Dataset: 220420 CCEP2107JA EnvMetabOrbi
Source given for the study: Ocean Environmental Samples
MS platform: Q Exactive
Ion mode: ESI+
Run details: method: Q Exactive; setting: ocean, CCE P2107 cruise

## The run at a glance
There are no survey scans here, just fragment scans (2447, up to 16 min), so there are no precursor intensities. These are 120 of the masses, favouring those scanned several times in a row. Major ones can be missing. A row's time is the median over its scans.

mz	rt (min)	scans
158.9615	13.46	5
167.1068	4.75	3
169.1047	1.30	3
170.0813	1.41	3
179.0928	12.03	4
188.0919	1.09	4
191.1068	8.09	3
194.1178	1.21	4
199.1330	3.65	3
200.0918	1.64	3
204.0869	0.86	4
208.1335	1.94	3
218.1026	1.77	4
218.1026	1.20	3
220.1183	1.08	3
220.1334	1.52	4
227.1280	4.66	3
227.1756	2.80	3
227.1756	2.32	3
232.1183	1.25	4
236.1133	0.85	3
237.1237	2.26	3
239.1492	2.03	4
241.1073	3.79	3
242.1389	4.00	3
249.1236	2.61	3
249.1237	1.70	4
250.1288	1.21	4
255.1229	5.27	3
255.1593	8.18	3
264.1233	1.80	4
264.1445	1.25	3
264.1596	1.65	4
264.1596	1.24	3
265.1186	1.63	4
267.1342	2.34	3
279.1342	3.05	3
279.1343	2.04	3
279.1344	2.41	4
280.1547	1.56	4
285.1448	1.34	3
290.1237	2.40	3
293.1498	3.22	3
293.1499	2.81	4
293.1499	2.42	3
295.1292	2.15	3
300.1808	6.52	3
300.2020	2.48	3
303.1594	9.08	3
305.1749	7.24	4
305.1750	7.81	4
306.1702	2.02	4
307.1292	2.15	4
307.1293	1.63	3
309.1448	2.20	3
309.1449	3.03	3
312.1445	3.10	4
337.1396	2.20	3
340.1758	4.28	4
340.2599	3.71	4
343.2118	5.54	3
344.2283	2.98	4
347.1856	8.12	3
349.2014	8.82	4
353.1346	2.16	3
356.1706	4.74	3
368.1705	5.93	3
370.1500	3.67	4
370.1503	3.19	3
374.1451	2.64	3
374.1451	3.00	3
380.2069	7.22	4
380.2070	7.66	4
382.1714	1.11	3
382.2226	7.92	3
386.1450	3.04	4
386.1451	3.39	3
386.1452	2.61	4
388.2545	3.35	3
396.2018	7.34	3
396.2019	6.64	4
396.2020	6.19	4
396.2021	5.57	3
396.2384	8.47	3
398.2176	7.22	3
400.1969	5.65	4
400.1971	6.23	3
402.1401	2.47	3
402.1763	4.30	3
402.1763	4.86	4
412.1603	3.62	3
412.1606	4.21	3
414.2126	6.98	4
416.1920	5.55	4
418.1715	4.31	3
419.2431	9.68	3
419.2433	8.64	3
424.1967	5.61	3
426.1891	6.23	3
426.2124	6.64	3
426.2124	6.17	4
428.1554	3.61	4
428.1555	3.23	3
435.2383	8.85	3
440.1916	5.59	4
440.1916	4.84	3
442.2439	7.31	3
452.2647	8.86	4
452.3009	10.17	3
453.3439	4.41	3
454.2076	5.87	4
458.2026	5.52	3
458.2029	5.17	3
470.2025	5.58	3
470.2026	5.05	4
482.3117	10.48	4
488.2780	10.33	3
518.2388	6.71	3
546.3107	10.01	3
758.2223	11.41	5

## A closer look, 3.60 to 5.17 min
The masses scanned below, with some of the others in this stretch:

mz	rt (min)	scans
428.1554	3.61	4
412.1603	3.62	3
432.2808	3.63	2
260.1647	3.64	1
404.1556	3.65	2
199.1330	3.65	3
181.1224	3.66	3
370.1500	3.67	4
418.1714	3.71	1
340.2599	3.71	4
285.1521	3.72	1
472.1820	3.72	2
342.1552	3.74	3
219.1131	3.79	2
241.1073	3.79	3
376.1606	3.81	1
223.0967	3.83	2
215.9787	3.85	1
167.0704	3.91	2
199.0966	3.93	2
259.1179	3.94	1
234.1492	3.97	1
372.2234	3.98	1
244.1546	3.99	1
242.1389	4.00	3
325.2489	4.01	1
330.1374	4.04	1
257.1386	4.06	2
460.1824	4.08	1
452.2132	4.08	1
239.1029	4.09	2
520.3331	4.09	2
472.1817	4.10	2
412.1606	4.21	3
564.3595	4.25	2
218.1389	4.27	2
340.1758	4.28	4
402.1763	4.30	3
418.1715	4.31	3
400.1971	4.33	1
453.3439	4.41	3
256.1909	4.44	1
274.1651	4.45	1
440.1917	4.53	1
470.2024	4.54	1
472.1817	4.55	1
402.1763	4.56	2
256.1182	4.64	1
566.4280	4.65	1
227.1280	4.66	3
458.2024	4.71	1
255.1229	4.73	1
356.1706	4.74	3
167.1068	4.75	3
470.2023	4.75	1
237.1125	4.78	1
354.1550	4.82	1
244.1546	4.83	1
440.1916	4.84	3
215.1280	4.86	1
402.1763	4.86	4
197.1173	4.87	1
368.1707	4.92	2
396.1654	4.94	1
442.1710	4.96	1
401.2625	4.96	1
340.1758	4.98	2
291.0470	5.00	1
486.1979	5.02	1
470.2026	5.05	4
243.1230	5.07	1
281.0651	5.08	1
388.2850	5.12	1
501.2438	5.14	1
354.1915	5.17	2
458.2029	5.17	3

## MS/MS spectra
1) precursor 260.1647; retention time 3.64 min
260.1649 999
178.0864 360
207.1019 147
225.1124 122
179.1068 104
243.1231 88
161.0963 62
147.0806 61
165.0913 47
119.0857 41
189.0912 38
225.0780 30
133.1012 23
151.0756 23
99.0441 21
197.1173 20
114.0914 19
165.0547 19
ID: Ion formula probably C16H22NO2+.
Fragment ions: m/z 260.1649 C16H22NO2+ (precursor); m/z 189.0912 C12H13O2+; m/z 179.1068 C11H15O2+; m/z 178.0864 C10H12NO2+; m/z 165.0913 C10H13O2+; m/z 161.0963 C11H13O+; m/z 151.0756 C9H11O2+; m/z 147.0806 C10H11O+; m/z 119.0857 C9H11+; m/z 114.0914 C6H12NO+; m/z 99.0441 C5H7O2+

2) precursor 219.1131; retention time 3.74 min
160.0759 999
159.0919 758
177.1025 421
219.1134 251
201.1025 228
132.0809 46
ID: Ion C12H15N2O2+, likely [M+H]+ of C12H14N2O2; structure open.
Ranked candidates for C12H14N2O2 [M+H]+: 0.11 N-Acetylserotonin, CC(=O)NCCc1c[nH]c2ccc(O)cc12; 0.03 3a-acetoxyl-1,2,3,3a,8,8a-hexahydropyrrolo-[2,3-b]indol, CC(=O)OC12CCNC1Nc1ccccc12; 0.86 something else
Fragment ions: m/z 219.1134 C12H15N2O2+ (precursor); m/z 201.1025 C12H13N2O+; m/z 177.1025 C10H13N2O+; m/z 160.0759 C10H10NO+; m/z 159.0919 C10H11N2+; m/z 132.0809 C9H10N+

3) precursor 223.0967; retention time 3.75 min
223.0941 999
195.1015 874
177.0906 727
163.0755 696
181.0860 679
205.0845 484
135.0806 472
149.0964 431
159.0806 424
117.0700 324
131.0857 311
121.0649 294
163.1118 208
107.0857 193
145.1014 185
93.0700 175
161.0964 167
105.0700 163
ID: Losses from the precursor: CO to 195.1015, C2H2O to 181.0860, CH2O2 to 177.0906, C2H4O2 to 163.0755. Small ions: 163.1118 C11H15O+, 135.0806 C9H11O+, 121.0649 C8H9O+, 117.0700 C9H9+, 107.0857 C8H11+, 105.0700 C8H9+, 93.0700 C7H9+.

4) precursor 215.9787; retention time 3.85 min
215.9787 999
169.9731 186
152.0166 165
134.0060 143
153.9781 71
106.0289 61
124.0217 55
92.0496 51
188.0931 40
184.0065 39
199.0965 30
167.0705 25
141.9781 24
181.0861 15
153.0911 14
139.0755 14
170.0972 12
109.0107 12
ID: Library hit: 2-Benzothiazolesulfonic acid; C7H5NO3S2; [M+H]+; O=S(=O)(O)c1nc2ccccc2s1.
Fragment ions: m/z 215.9787 C7H6NO3S2+ (precursor); m/z 169.9731 C6H4NOS2+; m/z 153.9781 C6H4NS2+; m/z 152.0166 C7H6NOS+; m/z 141.9781 C5H4NS2+; m/z 134.0060 C7H4NS+; m/z 124.0217 C6H6NS+; m/z 109.0107 C6H5S+; m/z 106.0289 C6H4NO+; m/z 92.0496 C6H6N+

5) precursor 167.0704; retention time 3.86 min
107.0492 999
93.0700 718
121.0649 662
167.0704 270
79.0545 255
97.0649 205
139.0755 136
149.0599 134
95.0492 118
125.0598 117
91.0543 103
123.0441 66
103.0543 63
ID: The ion is C9H11O3+.
Fragment ions: m/z 167.0704 C9H11O3+ (precursor); m/z 149.0599 C9H9O2+; m/z 139.0755 C8H11O2+; m/z 125.0598 C7H9O2+; m/z 123.0441 C7H7O2+; m/z 121.0649 C8H9O+; m/z 107.0492 C7H7O+; m/z 103.0543 C8H7+; m/z 97.0649 C6H9O+; m/z 95.0492 C6H7O+; m/z 93.0700 C7H9+; m/z 91.0543 C7H7+; m/z 79.0545 C6H7+

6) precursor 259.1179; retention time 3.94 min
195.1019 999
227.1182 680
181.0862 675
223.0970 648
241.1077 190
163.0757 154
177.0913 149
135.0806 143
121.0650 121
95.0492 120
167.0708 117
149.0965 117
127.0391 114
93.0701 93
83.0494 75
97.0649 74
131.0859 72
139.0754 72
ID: Ion C12H19O6+, likely [M+H]+ of C12H18O6; structure open.
Fragment ions: m/z 241.1077 C12H17O5+; m/z 223.0970 C12H15O4+; m/z 195.1019 C11H15O3+; m/z 181.0862 C10H13O3+; m/z 177.0913 C11H13O2+; m/z 167.0708 C9H11O3+; m/z 163.0757 C10H11O2+; m/z 139.0754 C8H11O2+; m/z 135.0806 C9H11O+; m/z 127.0391 C6H7O3+; m/z 121.0650 C8H9O+; m/z 97.0649 C6H9O+; m/z 95.0492 C6H7O+; m/z 93.0701 C7H9+; m/z 83.0494 C5H7O+

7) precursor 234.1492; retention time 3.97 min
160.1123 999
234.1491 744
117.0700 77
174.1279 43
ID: The ion is C14H20NO2+.
Fragment ions: m/z 234.1491 C14H20NO2+ (precursor); m/z 174.1279 C12H16N+; m/z 160.1123 C11H14N+; m/z 117.0700 C9H9+

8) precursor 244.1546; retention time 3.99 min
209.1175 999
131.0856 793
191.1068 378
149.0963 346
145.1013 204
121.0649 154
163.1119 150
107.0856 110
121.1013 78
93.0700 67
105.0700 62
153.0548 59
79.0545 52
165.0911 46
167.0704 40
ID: [M+NH4]+ of C12H18O4; a weak lead is 12-hydroxyjasmonic acid, O=C(O)CC1CCC(=O)C1CC=CCCO or something close to it.
Ranked candidates for C12H18O4 [M+NH4]+: 0.20 12-hydroxyjasmonic acid, O=C(O)CC1CCC(=O)C1CC=CCCO; 0.04 4'-hydroxyjasmonic acid, CC(O)C=CCC1C(=O)CCC1CC(=O)O; 0.76 something else
Fragment ions: m/z 209.1175 C12H17O3+; m/z 191.1068 C12H15O2+; m/z 167.0704 C9H11O3+; m/z 165.0911 C10H13O2+; m/z 163.1119 C11H15O+; m/z 121.0649 C8H9O+; m/z 107.0856 C8H11+; m/z 105.0700 C8H9+; m/z 93.0700 C7H9+; m/z 79.0545 C6H7+

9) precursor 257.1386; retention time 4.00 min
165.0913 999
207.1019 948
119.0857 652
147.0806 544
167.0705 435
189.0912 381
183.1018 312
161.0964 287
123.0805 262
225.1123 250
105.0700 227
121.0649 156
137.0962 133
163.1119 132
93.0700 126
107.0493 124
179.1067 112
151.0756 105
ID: Ion C13H21O5+, likely [M+H]+ of C13H20O5; structure open.
Fragment ions: m/z 225.1123 C12H17O4+; m/z 207.1019 C12H15O3+; m/z 189.0912 C12H13O2+; m/z 183.1018 C10H15O3+; m/z 179.1067 C11H15O2+; m/z 167.0705 C9H11O3+; m/z 165.0913 C10H13O2+; m/z 163.1119 C11H15O+; m/z 161.0964 C11H13O+; m/z 151.0756 C9H11O2+; m/z 147.0806 C10H11O+; m/z 137.0962 C9H13O+; m/z 123.0805 C8H11O+; m/z 121.0649 C8H9O+; m/z 119.0857 C9H11+; m/z 107.0493 C7H7O+; m/z 105.0700 C8H9+; m/z 93.0700 C7H9+

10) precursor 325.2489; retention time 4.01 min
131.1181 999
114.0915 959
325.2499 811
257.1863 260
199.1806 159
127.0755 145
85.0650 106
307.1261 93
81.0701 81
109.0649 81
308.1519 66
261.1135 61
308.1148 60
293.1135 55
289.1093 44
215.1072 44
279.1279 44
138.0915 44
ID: The ion is C18H33N2O3+.
Fragment ions: m/z 325.2499 C18H33N2O3+ (precursor); m/z 257.1863 C13H25N2O3+; m/z 199.1806 C11H23N2O+; m/z 138.0915 C8H12NO+; m/z 131.1181 C6H15N2O+; m/z 127.0755 C7H11O2+; m/z 114.0915 C6H12NO+; m/z 109.0649 C7H9O+; m/z 85.0650 C5H9O+; m/z 81.0701 C6H9+

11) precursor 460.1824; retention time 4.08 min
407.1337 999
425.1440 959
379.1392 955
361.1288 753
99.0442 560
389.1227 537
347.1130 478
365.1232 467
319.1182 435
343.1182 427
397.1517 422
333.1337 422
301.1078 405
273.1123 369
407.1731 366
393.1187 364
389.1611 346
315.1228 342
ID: Ion C20H30NO11+, likely [M+NH4]+ of C20H26O11; structure open.
Fragment ions: m/z 425.1440 C20H25O10+; m/z 407.1337 C20H23O9+; m/z 393.1187 C19H21O9+; m/z 389.1227 C20H21O8+; m/z 379.1392 C19H23O8+; m/z 365.1232 C18H21O8+; m/z 361.1288 C19H21O7+; m/z 347.1130 C18H19O7+; m/z 343.1182 C19H19O6+; m/z 333.1337 C18H21O6+; m/z 319.1182 C17H19O6+; m/z 315.1228 C18H19O5+; m/z 301.1078 C17H17O5+; m/z 99.0442 C5H7O2+

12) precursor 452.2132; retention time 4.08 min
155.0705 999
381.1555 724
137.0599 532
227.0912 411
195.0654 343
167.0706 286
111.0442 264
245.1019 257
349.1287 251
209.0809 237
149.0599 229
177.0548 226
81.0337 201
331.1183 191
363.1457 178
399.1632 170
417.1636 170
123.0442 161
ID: Ion C19H34NO11+, likely [M+NH4]+ of C19H30O11; structure open.
Fragment ions: m/z 381.1555 C19H25O8+; m/z 349.1287 C18H21O7+; m/z 245.1019 C11H17O6+; m/z 227.0912 C11H15O5+; m/z 209.0809 C11H13O4+; m/z 195.0654 C10H11O4+; m/z 177.0548 C10H9O3+; m/z 167.0706 C9H11O3+; m/z 155.0705 C8H11O3+; m/z 149.0599 C9H9O2+; m/z 137.0599 C8H9O2+; m/z 123.0442 C7H7O2+; m/z 111.0442 C6H7O2+; m/z 81.0337 C5H5O+

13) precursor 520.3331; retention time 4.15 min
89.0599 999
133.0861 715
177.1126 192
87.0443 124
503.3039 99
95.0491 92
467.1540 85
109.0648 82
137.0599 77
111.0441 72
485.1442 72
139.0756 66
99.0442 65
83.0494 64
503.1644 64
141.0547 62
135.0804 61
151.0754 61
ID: Likely undecaethylene glycol, OCCOCCOCCOCCOCCOCCOCCOCCOCCOCCOCCO (C22H46O12, [M+NH4]+).
Ranked candidates for C22H46O12 [M+NH4]+: 0.75 undecaethylene glycol, OCCOCCOCCOCCOCCOCCOCCOCCOCCOCCOCCO; 0.25 something else
Fragment ions: m/z 177.1126 C8H17O4+; m/z 151.0754 C9H11O2+; m/z 141.0547 C7H9O3+; m/z 139.0756 C8H11O2+; m/z 137.0599 C8H9O2+; m/z 135.0804 C9H11O+; m/z 111.0441 C6H7O2+; m/z 109.0648 C7H9O+; m/z 99.0442 C5H7O2+; m/z 95.0491 C6H7O+; m/z 89.0599 C4H9O2+; m/z 87.0443 C4H7O2+; m/z 83.0494 C5H7O+

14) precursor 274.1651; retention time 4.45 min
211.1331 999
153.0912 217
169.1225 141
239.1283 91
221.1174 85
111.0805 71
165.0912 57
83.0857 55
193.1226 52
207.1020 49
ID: Ion C13H24NO5+, likely [M+NH4]+ of C13H20O5; structure open.
Fragment ions: m/z 239.1283 C13H19O4+; m/z 221.1174 C13H17O3+; m/z 211.1331 C12H19O3+; m/z 207.1020 C12H15O3+; m/z 193.1226 C12H17O2+; m/z 169.1225 C10H17O2+; m/z 165.0912 C10H13O2+; m/z 153.0912 C9H13O2+; m/z 111.0805 C7H11O+; m/z 83.0857 C6H11+

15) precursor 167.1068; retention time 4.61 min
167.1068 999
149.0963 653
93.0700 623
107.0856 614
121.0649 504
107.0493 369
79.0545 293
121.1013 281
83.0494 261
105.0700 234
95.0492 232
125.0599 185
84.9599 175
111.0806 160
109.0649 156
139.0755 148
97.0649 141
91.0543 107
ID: The ion is C10H15O2+.
Fragment ions: m/z 167.1068 C10H15O2+ (precursor); m/z 139.0755 C8H11O2+; m/z 125.0599 C7H9O2+; m/z 121.0649 C8H9O+; m/z 111.0806 C7H11O+; m/z 109.0649 C7H9O+; m/z 107.0856 C8H11+; m/z 107.0493 C7H7O+; m/z 105.0700 C8H9+; m/z 97.0649 C6H9O+; m/z 95.0492 C6H7O+; m/z 93.0700 C7H9+; m/z 91.0543 C7H7+; m/z 83.0494 C5H7O+; m/z 79.0545 C6H7+

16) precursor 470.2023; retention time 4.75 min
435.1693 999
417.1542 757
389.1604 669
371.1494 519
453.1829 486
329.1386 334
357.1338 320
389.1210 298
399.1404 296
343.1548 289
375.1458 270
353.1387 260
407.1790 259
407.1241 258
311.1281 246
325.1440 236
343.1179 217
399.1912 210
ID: The ion is C22H32NO10+.
Fragment ions: m/z 417.1542 C22H25O8+; m/z 407.1790 C17H29NO10+•; m/z 389.1604 C21H25O7+; m/z 371.1494 C21H23O6+; m/z 357.1338 C20H21O6+; m/z 353.1387 C21H21O5+; m/z 343.1548 C20H23O5+; m/z 343.1179 C19H19O6+; m/z 329.1386 C19H21O5+; m/z 325.1440 C20H21O4+; m/z 311.1281 C19H19O4+

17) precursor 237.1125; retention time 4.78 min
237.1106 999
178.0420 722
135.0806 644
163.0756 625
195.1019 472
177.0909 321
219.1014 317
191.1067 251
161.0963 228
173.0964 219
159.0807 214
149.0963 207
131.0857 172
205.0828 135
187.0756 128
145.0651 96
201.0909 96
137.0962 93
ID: Losses from the precursor: H2O to 219.1014, C2H2O to 195.1019, CH2O2 to 191.1067, C2H4O2 to 177.0909. Small ions: 137.0962 C9H13O+, 135.0806 C9H11O+.

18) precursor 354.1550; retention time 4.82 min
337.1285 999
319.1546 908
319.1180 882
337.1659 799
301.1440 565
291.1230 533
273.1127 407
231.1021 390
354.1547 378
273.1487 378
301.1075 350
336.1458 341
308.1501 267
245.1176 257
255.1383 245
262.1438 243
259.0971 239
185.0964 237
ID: The ion is C17H24NO7+.
Fragment ions: m/z 354.1547 C17H24NO7+ (precursor); m/z 337.1285 C17H21O7+; m/z 319.1180 C17H19O6+; m/z 308.1501 C16H22NO5+; m/z 301.1075 C17H17O5+; m/z 291.1230 C16H19O5+; m/z 273.1127 C16H17O4+; m/z 262.1438 C15H20NO3+; m/z 259.0971 C15H15O4+; m/z 245.1176 C15H17O3+; m/z 231.1021 C14H15O3+; m/z 185.0964 C13H13O+

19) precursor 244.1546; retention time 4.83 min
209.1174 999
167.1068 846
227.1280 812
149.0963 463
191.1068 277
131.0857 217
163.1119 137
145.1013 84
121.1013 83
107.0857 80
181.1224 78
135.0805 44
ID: The ion is C12H22NO4+.
Fragment ions: m/z 227.1280 C12H19O4+; m/z 209.1174 C12H17O3+; m/z 191.1068 C12H15O2+; m/z 181.1224 C11H17O2+; m/z 167.1068 C10H15O2+; m/z 163.1119 C11H15O+; m/z 135.0805 C9H11O+; m/z 107.0857 C8H11+

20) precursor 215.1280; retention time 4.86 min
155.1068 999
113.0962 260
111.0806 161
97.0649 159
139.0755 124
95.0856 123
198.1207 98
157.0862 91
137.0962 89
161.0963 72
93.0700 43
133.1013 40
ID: [M+H]+ of C11H18O4; best candidate, uncertain: 8,10-dioxoundecanoic acid, CC(=O)CC(=O)CCCCCCC(=O)O.
Ranked candidates for C11H18O4 [M+H]+: 0.59 8,10-dioxoundecanoic acid, CC(=O)CC(=O)CCCCCCC(=O)O; 0.03 6,8-dioxononyl acetate, CC(=O)CC(=O)CCCCCOC(C)=O; 0.38 something else
Fragment ions: m/z 161.0963 C11H13O+; m/z 157.0862 C8H13O3+; m/z 155.1068 C9H15O2+; m/z 139.0755 C8H11O2+; m/z 137.0962 C9H13O+; m/z 113.0962 C7H13O+; m/z 111.0806 C7H11O+; m/z 97.0649 C6H9O+; m/z 95.0856 C7H11+; m/z 93.0700 C7H9+

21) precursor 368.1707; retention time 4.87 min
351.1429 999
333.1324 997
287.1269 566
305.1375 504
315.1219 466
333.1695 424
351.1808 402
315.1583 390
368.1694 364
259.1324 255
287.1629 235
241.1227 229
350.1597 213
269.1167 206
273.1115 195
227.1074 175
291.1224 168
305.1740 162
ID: The ion is C18H26NO7+.

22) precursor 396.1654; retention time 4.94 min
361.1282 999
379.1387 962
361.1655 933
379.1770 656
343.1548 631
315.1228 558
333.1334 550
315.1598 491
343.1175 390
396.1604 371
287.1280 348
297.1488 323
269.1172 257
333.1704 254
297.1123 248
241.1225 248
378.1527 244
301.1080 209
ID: Ion C19H26NO8+, likely [M+NH4]+ of C19H22O8; structure open.
Fragment ions: m/z 379.1387 C19H23O8+; m/z 361.1282 C19H21O7+; m/z 343.1175 C19H19O6+; m/z 333.1334 C18H21O6+; m/z 315.1228 C18H19O5+; m/z 301.1080 C17H17O5+; m/z 297.1123 C18H17O4+; m/z 287.1280 C17H19O4+; m/z 269.1172 C17H17O3+; m/z 241.1225 C16H17O2+

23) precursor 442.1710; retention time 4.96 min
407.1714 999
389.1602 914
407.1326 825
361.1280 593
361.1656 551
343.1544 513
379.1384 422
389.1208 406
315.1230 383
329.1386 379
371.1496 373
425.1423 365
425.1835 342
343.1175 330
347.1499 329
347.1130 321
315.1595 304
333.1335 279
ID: The ion is C20H28NO10+.
Fragment ions: m/z 379.1384 C19H23O8+; m/z 361.1280 C19H21O7+; m/z 347.1499 C19H23O6+; m/z 347.1130 C18H19O7+; m/z 343.1175 C19H19O6+; m/z 333.1335 C18H21O6+; m/z 329.1386 C19H21O5+; m/z 315.1595 C19H23O4+; m/z 315.1230 C18H19O5+

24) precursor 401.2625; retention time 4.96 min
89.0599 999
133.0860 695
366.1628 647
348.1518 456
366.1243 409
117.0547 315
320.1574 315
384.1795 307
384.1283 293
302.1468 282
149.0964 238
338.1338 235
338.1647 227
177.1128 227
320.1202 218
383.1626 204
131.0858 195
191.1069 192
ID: Small ions: 117.0547 C5H9O3+, 89.0599 C4H9O2+.

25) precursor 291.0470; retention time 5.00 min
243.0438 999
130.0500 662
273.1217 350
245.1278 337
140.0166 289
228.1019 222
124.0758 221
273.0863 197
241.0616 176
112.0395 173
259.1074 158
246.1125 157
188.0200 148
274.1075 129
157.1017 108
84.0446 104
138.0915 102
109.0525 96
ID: Ion formula probably C10H15N2O4S2+. A better scan would help confirm this.
Fragment ions: m/z 243.0438 C9H11N2O4S+; m/z 188.0200 C7H10NOS2+; m/z 140.0166 C6H6NOS+; m/z 138.0915 C8H12NO+; m/z 130.0500 C5H8NO3+; m/z 124.0758 C7H10NO+; m/z 112.0395 C5H6NO2+; m/z 84.0446 C4H6NO+

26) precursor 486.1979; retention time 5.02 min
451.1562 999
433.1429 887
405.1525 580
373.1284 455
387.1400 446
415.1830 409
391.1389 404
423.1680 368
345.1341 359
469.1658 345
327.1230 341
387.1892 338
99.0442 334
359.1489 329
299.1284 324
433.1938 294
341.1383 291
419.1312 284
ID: The ion is C22H32NO11+.
Fragment ions: m/z 433.1938 C19H31NO10+•; m/z 415.1830 C19H29NO9+•; m/z 391.1389 C20H23O8+; m/z 387.1892 C18H29NO8+•; m/z 373.1284 C20H21O7+; m/z 359.1489 C20H23O6+; m/z 345.1341 C19H21O6+; m/z 341.1383 C20H21O5+; m/z 327.1230 C19H19O5+; m/z 99.0442 C5H7O2+

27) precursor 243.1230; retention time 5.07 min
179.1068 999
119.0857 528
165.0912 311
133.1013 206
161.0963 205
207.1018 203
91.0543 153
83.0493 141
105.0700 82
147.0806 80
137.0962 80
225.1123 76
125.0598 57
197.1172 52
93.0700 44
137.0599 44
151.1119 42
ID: Ion C12H19O5+, likely [M+H]+ of C12H18O5; structure open.
Fragment ions: m/z 225.1123 C12H17O4+; m/z 207.1018 C12H15O3+; m/z 197.1172 C11H17O3+; m/z 179.1068 C11H15O2+; m/z 165.0912 C10H13O2+; m/z 161.0963 C11H13O+; m/z 151.1119 C10H15O+; m/z 147.0806 C10H11O+; m/z 137.0962 C9H13O+; m/z 137.0599 C8H9O2+; m/z 125.0598 C7H9O2+; m/z 119.0857 C9H11+; m/z 105.0700 C8H9+; m/z 93.0700 C7H9+; m/z 91.0543 C7H7+; m/z 83.0493 C5H7O+

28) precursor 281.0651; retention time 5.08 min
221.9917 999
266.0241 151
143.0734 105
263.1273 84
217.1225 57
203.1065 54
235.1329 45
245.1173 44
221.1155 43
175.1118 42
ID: The ion is C13H18BrN2+.
Ranked candidates for C13H18BrN2 [M]+: 0.07 2-(5-bromo-1H-indol-3-yl)ethyl-trimethylazanium, C[N+](C)(C)CCc1c[nH]c2ccc(Br)cc12; 0.06 C[N+](C)(C)CCc1c[nH]c2cc(Br)ccc12 (in silico); 0.87 something else
Fragment ions: m/z 221.9917 C10H9BrN+; m/z 143.0734 C10H9N+•

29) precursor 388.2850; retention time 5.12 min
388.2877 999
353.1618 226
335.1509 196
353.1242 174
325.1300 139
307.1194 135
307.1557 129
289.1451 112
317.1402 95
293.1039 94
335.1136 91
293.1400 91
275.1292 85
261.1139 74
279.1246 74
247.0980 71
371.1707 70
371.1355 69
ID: No confident match or formula.

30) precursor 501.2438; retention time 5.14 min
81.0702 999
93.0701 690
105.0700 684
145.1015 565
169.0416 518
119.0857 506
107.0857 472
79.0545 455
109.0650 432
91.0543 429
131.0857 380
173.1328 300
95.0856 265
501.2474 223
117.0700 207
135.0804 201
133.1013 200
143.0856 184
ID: Ion formula probably C23H37N2O10+. Another ion of the same compound would help confirm this.
Fragment ions: m/z 501.2474 C23H37N2O10+ (precursor); m/z 173.1328 C13H17+; m/z 143.0856 C11H11+; m/z 135.0804 C9H11O+; m/z 119.0857 C9H11+; m/z 117.0700 C9H9+; m/z 109.0650 C7H9O+; m/z 107.0857 C8H11+; m/z 105.0700 C8H9+; m/z 95.0856 C7H11+; m/z 93.0701 C7H9+; m/z 91.0543 C7H7+; m/z 81.0702 C6H9+; m/z 79.0545 C6H7+

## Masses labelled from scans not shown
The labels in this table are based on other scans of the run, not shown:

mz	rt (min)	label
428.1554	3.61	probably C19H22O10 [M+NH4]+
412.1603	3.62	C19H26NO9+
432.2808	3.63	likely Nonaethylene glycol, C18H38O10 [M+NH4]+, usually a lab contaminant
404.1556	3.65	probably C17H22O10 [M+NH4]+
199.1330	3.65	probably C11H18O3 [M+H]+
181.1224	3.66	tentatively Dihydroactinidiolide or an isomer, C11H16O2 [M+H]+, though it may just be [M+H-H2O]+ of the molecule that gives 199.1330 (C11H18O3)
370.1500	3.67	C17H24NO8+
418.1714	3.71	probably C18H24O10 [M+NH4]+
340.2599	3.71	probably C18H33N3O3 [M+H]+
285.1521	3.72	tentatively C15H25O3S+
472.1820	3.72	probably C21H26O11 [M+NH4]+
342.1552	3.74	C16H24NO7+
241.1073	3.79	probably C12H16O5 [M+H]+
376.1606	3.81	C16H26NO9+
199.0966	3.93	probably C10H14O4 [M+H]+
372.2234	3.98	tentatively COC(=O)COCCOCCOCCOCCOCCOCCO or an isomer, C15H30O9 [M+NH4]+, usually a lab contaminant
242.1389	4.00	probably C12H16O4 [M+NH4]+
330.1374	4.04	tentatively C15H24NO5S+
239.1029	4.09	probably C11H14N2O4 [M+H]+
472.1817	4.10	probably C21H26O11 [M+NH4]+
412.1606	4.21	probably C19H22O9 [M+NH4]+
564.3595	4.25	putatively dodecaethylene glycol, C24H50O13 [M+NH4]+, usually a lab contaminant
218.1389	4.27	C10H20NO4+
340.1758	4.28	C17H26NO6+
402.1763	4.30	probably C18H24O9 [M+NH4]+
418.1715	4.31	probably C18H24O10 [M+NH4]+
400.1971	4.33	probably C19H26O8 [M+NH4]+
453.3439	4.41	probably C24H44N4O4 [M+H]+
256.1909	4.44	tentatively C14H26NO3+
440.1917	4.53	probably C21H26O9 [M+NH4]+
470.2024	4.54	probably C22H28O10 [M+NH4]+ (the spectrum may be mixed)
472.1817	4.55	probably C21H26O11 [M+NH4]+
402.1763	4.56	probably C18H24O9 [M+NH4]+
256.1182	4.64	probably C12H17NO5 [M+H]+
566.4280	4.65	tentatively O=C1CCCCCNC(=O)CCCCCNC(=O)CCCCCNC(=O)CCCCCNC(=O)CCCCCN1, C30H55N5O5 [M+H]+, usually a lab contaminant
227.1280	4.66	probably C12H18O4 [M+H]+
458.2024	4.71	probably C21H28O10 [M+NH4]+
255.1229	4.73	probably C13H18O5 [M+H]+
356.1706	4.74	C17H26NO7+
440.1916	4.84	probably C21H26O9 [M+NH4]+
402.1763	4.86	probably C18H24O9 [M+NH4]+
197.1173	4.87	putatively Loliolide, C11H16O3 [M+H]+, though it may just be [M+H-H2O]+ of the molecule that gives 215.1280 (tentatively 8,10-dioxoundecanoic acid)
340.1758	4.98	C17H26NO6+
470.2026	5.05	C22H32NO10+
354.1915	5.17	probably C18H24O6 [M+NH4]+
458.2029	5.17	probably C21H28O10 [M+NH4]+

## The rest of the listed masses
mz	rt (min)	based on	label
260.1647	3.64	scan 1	tentatively C16H22NO2+
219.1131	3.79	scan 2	probably C12H14N2O2 [M+H]+
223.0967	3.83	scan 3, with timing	probably [M+H-H2O]+ of the molecule that gives 241.1073 (C12H16O5)
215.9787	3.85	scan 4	putatively 2-Benzothiazolesulfonic acid, C7H5NO3S2 [M+H]+, usually a lab contaminant
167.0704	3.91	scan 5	C9H11O3+
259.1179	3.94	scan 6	probably C12H18O6 [M+H]+
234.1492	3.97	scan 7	C14H20NO2+
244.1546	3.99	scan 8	tentatively 12-hydroxyjasmonic acid or an isomer, C12H18O4 [M+NH4]+
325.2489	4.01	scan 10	C18H33N2O3+
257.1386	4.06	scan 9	probably C13H20O5 [M+H]+
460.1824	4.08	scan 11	probably C20H26O11 [M+NH4]+
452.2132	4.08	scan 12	probably C19H30O11 [M+NH4]+
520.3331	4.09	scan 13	likely undecaethylene glycol, C22H46O12 [M+NH4]+, usually a lab contaminant
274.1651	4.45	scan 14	probably C13H20O5 [M+NH4]+
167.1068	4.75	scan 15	C10H15O2+
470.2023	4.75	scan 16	C22H32NO10+
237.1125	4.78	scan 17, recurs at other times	unknown (perhaps background, or a peak's tail)
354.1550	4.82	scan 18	C17H24NO7+
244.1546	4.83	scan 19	C12H22NO4+
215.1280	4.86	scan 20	tentatively 8,10-dioxoundecanoic acid, C11H18O4 [M+H]+
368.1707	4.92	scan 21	probably C18H26NO7+
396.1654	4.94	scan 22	probably C19H22O8 [M+NH4]+
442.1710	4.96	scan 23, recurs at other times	C20H28NO10+ (perhaps background, or a peak's tail)
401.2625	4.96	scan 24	unknown
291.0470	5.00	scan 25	tentatively C10H15N2O4S2+
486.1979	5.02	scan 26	C22H32NO11+
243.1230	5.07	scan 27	probably C12H18O5 [M+H]+
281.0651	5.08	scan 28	C13H18BrN2+
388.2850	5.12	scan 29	unknown
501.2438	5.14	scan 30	tentatively C23H37N2O10+

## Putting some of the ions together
- At 3.79 min, 2 masses probably come from one molecule, C12H16O5: 241.1073 [M+H]+ and 223.0967 [M+H-H2O]+.